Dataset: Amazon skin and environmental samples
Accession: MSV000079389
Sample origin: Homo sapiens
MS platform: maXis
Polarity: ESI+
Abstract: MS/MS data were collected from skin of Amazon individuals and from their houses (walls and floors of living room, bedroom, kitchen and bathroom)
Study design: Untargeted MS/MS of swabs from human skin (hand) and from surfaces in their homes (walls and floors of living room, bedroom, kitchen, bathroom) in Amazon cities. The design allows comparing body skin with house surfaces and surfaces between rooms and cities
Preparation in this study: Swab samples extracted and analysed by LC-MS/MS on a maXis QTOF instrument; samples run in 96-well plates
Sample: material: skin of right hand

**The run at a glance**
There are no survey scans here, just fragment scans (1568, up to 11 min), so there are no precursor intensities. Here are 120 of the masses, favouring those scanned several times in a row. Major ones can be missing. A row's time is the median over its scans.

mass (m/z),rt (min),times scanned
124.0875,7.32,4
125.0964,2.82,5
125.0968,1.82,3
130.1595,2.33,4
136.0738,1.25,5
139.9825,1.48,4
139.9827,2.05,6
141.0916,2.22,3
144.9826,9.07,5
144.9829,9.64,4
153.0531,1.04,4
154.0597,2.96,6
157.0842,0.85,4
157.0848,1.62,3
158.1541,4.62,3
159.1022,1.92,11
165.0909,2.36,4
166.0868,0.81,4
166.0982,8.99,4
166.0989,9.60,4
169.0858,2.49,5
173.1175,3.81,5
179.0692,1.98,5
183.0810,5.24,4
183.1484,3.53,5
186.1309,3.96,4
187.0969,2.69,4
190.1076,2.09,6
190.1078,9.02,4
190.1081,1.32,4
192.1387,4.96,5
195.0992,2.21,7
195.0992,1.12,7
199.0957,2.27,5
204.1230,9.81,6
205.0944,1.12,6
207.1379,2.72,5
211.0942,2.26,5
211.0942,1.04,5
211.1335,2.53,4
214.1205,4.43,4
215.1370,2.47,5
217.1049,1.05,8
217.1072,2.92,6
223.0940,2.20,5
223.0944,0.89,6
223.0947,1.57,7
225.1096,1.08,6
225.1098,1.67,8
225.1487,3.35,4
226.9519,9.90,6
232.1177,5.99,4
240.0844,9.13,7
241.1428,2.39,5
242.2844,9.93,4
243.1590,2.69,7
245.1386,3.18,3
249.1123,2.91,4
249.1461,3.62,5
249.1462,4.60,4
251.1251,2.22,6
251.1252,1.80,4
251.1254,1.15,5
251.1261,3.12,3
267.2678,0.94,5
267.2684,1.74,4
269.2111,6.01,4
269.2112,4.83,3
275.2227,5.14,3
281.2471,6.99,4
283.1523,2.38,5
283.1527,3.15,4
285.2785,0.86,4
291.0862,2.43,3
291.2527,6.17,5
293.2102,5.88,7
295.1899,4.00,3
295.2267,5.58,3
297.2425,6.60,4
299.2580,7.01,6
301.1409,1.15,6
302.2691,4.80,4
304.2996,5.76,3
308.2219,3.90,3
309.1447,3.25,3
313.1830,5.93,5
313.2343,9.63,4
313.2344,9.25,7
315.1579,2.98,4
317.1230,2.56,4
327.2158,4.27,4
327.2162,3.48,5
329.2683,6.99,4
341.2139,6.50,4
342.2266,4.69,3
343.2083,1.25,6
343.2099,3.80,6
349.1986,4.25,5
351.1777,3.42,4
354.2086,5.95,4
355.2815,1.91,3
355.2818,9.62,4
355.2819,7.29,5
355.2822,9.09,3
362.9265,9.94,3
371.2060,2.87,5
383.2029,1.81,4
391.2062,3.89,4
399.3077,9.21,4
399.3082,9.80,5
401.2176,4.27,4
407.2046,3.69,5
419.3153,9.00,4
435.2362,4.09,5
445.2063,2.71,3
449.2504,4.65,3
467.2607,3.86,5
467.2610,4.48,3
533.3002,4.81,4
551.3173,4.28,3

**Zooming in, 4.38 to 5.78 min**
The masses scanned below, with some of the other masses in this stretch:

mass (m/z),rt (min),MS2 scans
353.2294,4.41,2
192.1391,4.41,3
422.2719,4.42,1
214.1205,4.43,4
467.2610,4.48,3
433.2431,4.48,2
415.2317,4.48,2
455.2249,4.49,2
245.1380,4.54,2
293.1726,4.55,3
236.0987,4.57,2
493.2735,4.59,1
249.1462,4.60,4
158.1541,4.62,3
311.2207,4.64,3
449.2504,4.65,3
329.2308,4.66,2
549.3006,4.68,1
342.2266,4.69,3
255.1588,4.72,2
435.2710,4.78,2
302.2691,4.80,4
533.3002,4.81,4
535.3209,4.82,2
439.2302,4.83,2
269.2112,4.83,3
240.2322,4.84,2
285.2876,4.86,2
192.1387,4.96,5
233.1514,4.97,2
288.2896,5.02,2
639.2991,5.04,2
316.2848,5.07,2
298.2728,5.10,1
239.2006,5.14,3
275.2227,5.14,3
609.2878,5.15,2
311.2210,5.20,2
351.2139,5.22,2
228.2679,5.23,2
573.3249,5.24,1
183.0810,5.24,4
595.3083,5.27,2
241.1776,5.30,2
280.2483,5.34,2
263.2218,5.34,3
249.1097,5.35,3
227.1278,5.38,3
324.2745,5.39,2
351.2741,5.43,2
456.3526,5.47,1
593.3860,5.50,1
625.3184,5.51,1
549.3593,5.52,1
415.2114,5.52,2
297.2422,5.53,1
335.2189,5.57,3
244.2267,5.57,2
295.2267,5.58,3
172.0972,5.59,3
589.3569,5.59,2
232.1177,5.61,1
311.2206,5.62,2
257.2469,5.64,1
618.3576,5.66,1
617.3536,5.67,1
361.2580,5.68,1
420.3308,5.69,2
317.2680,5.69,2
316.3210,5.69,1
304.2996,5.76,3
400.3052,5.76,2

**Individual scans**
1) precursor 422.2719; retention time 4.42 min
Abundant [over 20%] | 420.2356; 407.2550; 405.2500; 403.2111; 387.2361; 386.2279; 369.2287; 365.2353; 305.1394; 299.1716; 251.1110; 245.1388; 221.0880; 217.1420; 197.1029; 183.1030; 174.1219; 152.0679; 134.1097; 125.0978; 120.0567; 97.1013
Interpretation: Mass differences fit H2O + NH3 to 387.2361. Fragments with one fitting formula: 97.1013 C7H13+. No formula scored well. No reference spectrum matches.

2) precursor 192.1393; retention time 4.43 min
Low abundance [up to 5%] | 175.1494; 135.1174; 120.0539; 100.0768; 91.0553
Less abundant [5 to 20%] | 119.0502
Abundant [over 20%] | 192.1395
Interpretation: Composition C12H18NO+; not identified further.
Peaks:
  192.1395 = C12H18NO+ precursor
  135.1174 = C10H15+ loss of C2H3NO
  119.0502 = C8H7O+ loss of C4H11N

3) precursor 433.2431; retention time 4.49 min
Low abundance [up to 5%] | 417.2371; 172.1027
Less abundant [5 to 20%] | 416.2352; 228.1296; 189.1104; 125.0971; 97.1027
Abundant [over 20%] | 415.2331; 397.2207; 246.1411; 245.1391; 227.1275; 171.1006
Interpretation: Tentative composition C21H37O9+.
Peaks:
  415.2331 = C21H35O8+ loss of H2O
  397.2207 = C21H33O7+ loss of 2 H2O
  245.1391 = C12H21O5+
  227.1275 = C12H19O4+
  171.1006 = C9H15O3+
  125.0971 = C8H13O+

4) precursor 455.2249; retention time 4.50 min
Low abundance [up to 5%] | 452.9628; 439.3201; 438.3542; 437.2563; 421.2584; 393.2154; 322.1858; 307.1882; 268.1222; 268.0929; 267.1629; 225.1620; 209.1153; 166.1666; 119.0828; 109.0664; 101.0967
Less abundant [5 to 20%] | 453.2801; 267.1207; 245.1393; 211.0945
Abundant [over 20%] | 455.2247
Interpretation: Composition C21H36NaO9+; not identified further. This ion alone may not settle the call.

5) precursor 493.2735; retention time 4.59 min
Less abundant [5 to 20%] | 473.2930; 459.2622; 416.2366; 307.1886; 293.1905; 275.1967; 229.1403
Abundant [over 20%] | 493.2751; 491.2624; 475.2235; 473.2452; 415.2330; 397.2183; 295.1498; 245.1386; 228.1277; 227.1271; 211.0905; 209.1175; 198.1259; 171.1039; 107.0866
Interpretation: No formula scored well. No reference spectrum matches.

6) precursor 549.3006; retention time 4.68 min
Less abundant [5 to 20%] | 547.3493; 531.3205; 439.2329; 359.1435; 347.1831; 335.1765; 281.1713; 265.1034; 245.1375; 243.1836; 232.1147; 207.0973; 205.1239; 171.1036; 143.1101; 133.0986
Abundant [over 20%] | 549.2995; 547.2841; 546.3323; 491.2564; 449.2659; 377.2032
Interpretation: Ranked ion formulas (unconfirmed): C29H45N2O6S+, score 0.09. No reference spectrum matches.

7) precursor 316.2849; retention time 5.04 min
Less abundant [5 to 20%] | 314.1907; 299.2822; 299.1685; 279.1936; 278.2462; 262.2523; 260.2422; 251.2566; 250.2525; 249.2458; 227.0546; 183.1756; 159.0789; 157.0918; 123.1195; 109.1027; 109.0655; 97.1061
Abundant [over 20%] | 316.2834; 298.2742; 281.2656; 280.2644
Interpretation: Composition C18H38NO3+; not identified further.
Candidates for C18H37NO3 [M+H]+, with the chance of each:
  Prosopine, CC(O)CCCCCCCCCCC1CCC(O)C(CO)N1 (18%)
  something else (82%)
Peaks:
  316.2834 = C18H38NO3+ precursor
  298.2742 = C18H36NO2+ loss of H2O
  280.2644 = C18H34NO+ loss of 2 H2O
  262.2523 = C18H32N+ loss of 3 H2O
  250.2525 = C17H32N+
  109.0655 = C7H9O+

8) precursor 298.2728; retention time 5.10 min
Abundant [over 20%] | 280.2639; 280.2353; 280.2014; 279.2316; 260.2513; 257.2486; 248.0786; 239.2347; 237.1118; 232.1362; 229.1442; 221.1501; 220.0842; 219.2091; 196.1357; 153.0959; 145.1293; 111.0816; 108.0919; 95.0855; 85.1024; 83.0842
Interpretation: Tentative composition C18H36NO2+. A better scan would help confirm this. Some main peaks are unassigned, so the spectrum may be mixed.

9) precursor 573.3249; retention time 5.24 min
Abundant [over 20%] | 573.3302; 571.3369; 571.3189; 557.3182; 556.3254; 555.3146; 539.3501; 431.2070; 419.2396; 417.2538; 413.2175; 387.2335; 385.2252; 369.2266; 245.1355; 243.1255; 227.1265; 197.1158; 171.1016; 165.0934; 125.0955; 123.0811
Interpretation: Mass differences fit H2O to 555.3146. Fragments with one fitting formula: 123.0811 C8H11O+. No formula scored well. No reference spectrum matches.

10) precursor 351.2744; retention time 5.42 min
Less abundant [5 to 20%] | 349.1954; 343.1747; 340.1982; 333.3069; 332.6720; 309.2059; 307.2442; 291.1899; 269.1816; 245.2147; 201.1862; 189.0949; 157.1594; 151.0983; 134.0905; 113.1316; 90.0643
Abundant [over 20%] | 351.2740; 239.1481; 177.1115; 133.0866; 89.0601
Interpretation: Likely formula C18H38O6 ([M+H]+, ion C18H39O6+). Likely class: Organooxygen compounds.
Candidates for C18H38O6 [M+H]+, with the chance of each:
  3,6,9,12,15-Pentaoxatricosan-1-ol, CCCCCCCCOCCOCCOCCOCCOCCO (26%)
  something else (74%)
Peaks:
  351.2740 = C18H39O6+ precursor
  239.1481 = C10H23O6+
  201.1862 = C12H25O2+
  177.1115 = C8H17O4+
  157.1594 = C10H21O+
  133.0866 = C6H13O3+
  113.1316 = C8H17+
  89.0601 = C4H9O2+

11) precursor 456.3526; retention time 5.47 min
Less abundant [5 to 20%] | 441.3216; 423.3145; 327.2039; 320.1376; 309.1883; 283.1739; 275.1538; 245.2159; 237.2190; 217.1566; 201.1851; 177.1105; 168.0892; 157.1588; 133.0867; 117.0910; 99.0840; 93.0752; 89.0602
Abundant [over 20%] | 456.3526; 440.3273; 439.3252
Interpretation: Mass differences fit NH3 to 439.3252. Fragments with one fitting formula: 133.0867 C6H13O3+, 89.0602 C4H9O2+. Often a marker: 133.0867 (polyethylene glycol unit), 89.0602 (polyethylene glycol unit); isomers are possible. No formula scored well. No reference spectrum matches.

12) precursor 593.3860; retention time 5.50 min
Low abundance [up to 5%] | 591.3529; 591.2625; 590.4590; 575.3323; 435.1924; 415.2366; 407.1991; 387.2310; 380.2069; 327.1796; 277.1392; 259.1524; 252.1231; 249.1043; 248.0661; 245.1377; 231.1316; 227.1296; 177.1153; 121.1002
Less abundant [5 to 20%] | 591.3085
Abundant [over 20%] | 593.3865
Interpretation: Tentative composition C28H58NaO11+. This ion alone may not settle the call.

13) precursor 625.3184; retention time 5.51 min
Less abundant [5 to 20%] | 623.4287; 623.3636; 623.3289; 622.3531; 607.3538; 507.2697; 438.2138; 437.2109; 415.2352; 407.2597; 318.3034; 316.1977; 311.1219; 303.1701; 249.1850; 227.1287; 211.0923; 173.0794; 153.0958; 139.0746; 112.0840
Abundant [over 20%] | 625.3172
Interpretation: Tentative composition C30H50NaO12+. This ion alone may not settle the call.

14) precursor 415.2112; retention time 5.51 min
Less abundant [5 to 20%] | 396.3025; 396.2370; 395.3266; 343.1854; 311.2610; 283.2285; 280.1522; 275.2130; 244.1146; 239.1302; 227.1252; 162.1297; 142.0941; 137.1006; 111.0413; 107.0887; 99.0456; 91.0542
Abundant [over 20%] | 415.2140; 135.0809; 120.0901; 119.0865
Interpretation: Tentative composition C24H31O6+.
Peaks:
  415.2140 = C24H31O6+ precursor
  135.0809 = C9H11O+
  119.0865 = C9H11+
  91.0542 = C7H7+

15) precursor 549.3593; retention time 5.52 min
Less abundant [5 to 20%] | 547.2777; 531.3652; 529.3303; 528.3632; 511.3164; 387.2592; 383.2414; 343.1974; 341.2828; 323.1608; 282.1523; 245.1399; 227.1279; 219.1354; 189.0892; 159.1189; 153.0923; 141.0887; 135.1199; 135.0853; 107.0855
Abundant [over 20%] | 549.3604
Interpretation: Tentative composition C26H54NaO10+. This ion alone may not settle the call.

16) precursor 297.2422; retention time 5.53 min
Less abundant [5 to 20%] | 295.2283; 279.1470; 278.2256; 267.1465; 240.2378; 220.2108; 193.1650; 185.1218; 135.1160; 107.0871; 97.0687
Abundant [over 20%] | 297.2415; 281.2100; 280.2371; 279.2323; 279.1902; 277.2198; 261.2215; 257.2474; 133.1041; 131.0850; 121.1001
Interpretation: Composition C18H33O3+; not identified further.

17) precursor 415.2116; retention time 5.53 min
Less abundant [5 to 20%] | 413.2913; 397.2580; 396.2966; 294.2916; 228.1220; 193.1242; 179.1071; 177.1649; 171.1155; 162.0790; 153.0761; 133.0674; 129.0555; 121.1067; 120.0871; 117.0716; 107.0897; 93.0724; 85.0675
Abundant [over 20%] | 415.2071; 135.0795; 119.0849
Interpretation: Composition C24H31O6+; not identified further.
Peaks:
  415.2071 = C24H31O6+ precursor
  179.1071 = C11H15O2+
  177.1649 = C13H21+
  153.0761 = C5H13O5+
  135.0795 = C9H11O+
  129.0555 = C6H9O3+
  119.0849 = C9H11+

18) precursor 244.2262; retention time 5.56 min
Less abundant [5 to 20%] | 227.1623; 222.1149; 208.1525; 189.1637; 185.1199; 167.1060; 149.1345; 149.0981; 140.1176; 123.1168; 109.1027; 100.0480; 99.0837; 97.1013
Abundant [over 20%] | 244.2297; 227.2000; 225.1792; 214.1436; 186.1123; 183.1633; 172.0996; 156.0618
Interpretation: Mass differences fit NH3 to 227.2000. Fragments with one fitting formula: 97.1013 C7H13+. No formula scored well. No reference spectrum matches.

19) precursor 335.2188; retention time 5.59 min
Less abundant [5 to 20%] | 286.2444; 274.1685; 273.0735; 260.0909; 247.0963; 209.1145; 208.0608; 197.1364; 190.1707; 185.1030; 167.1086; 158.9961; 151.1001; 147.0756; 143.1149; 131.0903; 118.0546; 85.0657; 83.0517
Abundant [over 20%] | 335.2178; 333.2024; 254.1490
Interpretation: Tentative composition C18H32NaO4+. A better scan would help confirm this. Some main peaks are unassigned, so the spectrum may be mixed.

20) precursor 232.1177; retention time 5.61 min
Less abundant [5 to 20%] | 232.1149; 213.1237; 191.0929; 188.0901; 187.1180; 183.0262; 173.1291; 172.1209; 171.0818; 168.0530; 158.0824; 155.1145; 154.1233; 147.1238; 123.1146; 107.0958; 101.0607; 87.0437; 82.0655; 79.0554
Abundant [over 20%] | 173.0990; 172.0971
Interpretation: Tentative composition C10H18NO5+. A better scan would help confirm this.

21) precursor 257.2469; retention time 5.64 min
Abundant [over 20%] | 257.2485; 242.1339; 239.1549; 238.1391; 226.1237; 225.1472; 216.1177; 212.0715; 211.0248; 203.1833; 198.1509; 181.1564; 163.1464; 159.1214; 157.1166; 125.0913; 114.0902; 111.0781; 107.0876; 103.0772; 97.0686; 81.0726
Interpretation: Tentative composition C16H33O2+. A better scan would help confirm this. Some main peaks are unassigned, so the spectrum may be mixed.

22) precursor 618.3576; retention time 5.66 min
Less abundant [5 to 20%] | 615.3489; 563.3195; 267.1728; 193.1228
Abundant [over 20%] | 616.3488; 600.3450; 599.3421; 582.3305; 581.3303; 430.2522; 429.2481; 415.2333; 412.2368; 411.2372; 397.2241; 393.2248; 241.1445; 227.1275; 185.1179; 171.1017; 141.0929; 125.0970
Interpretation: Tentative composition C31H53O12+. The selected precursor is its M+1 isotope peak.

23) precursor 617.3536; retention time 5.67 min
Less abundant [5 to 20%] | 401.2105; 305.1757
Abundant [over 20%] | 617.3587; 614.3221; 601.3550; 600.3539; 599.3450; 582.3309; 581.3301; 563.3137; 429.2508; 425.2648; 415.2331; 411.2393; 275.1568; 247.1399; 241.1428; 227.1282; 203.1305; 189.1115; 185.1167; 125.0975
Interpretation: Mass differences fit H2O to 599.3450, 2 H2O to 581.3301. No formula scored well. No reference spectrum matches.

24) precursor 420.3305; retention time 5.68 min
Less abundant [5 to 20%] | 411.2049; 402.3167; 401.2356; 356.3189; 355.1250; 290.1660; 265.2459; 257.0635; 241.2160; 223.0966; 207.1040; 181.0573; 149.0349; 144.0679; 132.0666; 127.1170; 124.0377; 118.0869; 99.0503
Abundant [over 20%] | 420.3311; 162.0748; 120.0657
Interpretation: Fragments with one fitting formula: 132.0666 C5H10NO3+, 120.0657 C4H10NO3+, 118.0869 C5H12NO2+. No formula scored well. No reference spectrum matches.

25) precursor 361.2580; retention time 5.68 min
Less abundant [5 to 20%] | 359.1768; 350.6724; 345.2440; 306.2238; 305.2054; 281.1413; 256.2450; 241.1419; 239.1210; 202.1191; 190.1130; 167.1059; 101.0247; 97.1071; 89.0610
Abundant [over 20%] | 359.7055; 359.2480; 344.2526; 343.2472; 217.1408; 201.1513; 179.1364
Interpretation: Tentative composition C19H37O6+. A better scan would help confirm this. Some main peaks are unassigned, so the spectrum may be mixed.

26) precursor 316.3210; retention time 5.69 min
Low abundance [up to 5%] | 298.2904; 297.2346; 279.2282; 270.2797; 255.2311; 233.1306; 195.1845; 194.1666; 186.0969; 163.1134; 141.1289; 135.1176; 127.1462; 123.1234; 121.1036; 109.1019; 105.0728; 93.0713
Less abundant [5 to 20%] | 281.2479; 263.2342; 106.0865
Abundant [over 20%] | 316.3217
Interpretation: Tentative composition C19H42NO2+. A better scan would help confirm this.

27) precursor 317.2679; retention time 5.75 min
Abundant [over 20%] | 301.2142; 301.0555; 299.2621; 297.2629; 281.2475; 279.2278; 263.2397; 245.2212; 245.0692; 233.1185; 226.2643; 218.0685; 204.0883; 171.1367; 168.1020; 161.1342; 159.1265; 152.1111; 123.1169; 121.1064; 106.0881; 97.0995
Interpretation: Tentative composition C18H37O4+. Some main peaks are unassigned, so the spectrum may be mixed.

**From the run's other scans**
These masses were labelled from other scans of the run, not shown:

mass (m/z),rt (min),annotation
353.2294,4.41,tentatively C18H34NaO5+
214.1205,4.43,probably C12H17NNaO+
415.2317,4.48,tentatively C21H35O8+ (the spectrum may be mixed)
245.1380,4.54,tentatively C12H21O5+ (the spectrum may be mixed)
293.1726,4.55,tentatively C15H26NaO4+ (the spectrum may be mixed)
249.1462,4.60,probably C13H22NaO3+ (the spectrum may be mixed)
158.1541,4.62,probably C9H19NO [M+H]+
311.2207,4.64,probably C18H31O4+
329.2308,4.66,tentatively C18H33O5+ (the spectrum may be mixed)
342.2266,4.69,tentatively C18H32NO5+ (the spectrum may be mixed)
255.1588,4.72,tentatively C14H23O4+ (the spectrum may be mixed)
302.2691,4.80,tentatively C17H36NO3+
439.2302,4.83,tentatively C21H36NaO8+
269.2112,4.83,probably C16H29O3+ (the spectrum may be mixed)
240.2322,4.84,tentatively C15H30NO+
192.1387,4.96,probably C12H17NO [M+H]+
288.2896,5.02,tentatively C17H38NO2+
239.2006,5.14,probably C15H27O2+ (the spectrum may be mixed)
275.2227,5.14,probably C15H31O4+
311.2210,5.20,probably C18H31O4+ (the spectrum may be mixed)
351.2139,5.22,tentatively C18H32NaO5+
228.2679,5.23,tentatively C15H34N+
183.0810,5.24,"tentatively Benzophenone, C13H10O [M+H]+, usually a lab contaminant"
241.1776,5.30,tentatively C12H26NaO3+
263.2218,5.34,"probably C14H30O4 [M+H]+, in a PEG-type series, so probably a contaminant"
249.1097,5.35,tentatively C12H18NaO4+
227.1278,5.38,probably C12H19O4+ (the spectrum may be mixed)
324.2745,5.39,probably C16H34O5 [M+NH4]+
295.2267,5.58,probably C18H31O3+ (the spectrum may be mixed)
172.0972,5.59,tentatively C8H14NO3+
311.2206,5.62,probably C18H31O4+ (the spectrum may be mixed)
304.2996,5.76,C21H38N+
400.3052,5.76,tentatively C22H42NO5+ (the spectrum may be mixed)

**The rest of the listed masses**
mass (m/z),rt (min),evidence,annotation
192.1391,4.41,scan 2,C12H18NO+
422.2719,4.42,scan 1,unassigned
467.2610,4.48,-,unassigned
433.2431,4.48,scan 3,tentatively C21H37O9+
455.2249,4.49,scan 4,probably C21H36NaO9+
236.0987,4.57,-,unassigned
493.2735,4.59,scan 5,unassigned
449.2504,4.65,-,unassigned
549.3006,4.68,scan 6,unassigned
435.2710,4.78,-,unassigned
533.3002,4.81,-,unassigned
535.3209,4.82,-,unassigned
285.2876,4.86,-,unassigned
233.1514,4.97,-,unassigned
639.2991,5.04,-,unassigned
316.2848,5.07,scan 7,C18H38NO3+
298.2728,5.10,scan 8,tentatively C18H36NO2+ (the spectrum may be mixed)
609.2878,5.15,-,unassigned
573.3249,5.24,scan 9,unassigned
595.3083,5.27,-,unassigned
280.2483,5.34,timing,"probably [M+NH4]+ of the molecule that gives 263.2218 (C14H30O4), in a PEG-type series, so probably a contaminant"
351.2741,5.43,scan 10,"probably C18H38O6 [M+H]+, in a PEG-type series, so probably a contaminant"
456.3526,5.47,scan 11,unassigned
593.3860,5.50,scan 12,tentatively C28H58NaO11+
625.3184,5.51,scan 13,tentatively C30H50NaO12+
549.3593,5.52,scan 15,tentatively C26H54NaO10+
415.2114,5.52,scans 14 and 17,tentatively C24H31O6+
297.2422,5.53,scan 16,probably C18H33O3+
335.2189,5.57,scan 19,tentatively C18H32NaO4+ (the spectrum may be mixed)
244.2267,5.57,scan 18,unassigned
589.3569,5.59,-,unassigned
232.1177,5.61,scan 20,tentatively C10H18NO5+
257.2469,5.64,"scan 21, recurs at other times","tentatively C16H33O2+ (the spectrum may be mixed) (perhaps background, or a peak's tail)"
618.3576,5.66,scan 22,perhaps an isotope peak of C31H53O12+
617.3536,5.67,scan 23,unassigned
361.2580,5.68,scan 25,tentatively C19H37O6+ (the spectrum may be mixed)
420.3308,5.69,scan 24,unassigned
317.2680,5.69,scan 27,tentatively C18H37O4+ (the spectrum may be mixed)
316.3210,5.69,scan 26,tentatively C19H42NO2+

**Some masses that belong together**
- At 5.34 min, 2 masses probably come from one molecule, C14H30O4, in a PEG-type series, so probably a contaminant: 263.2218 [M+H]+ and 280.2483 [M+NH4]+.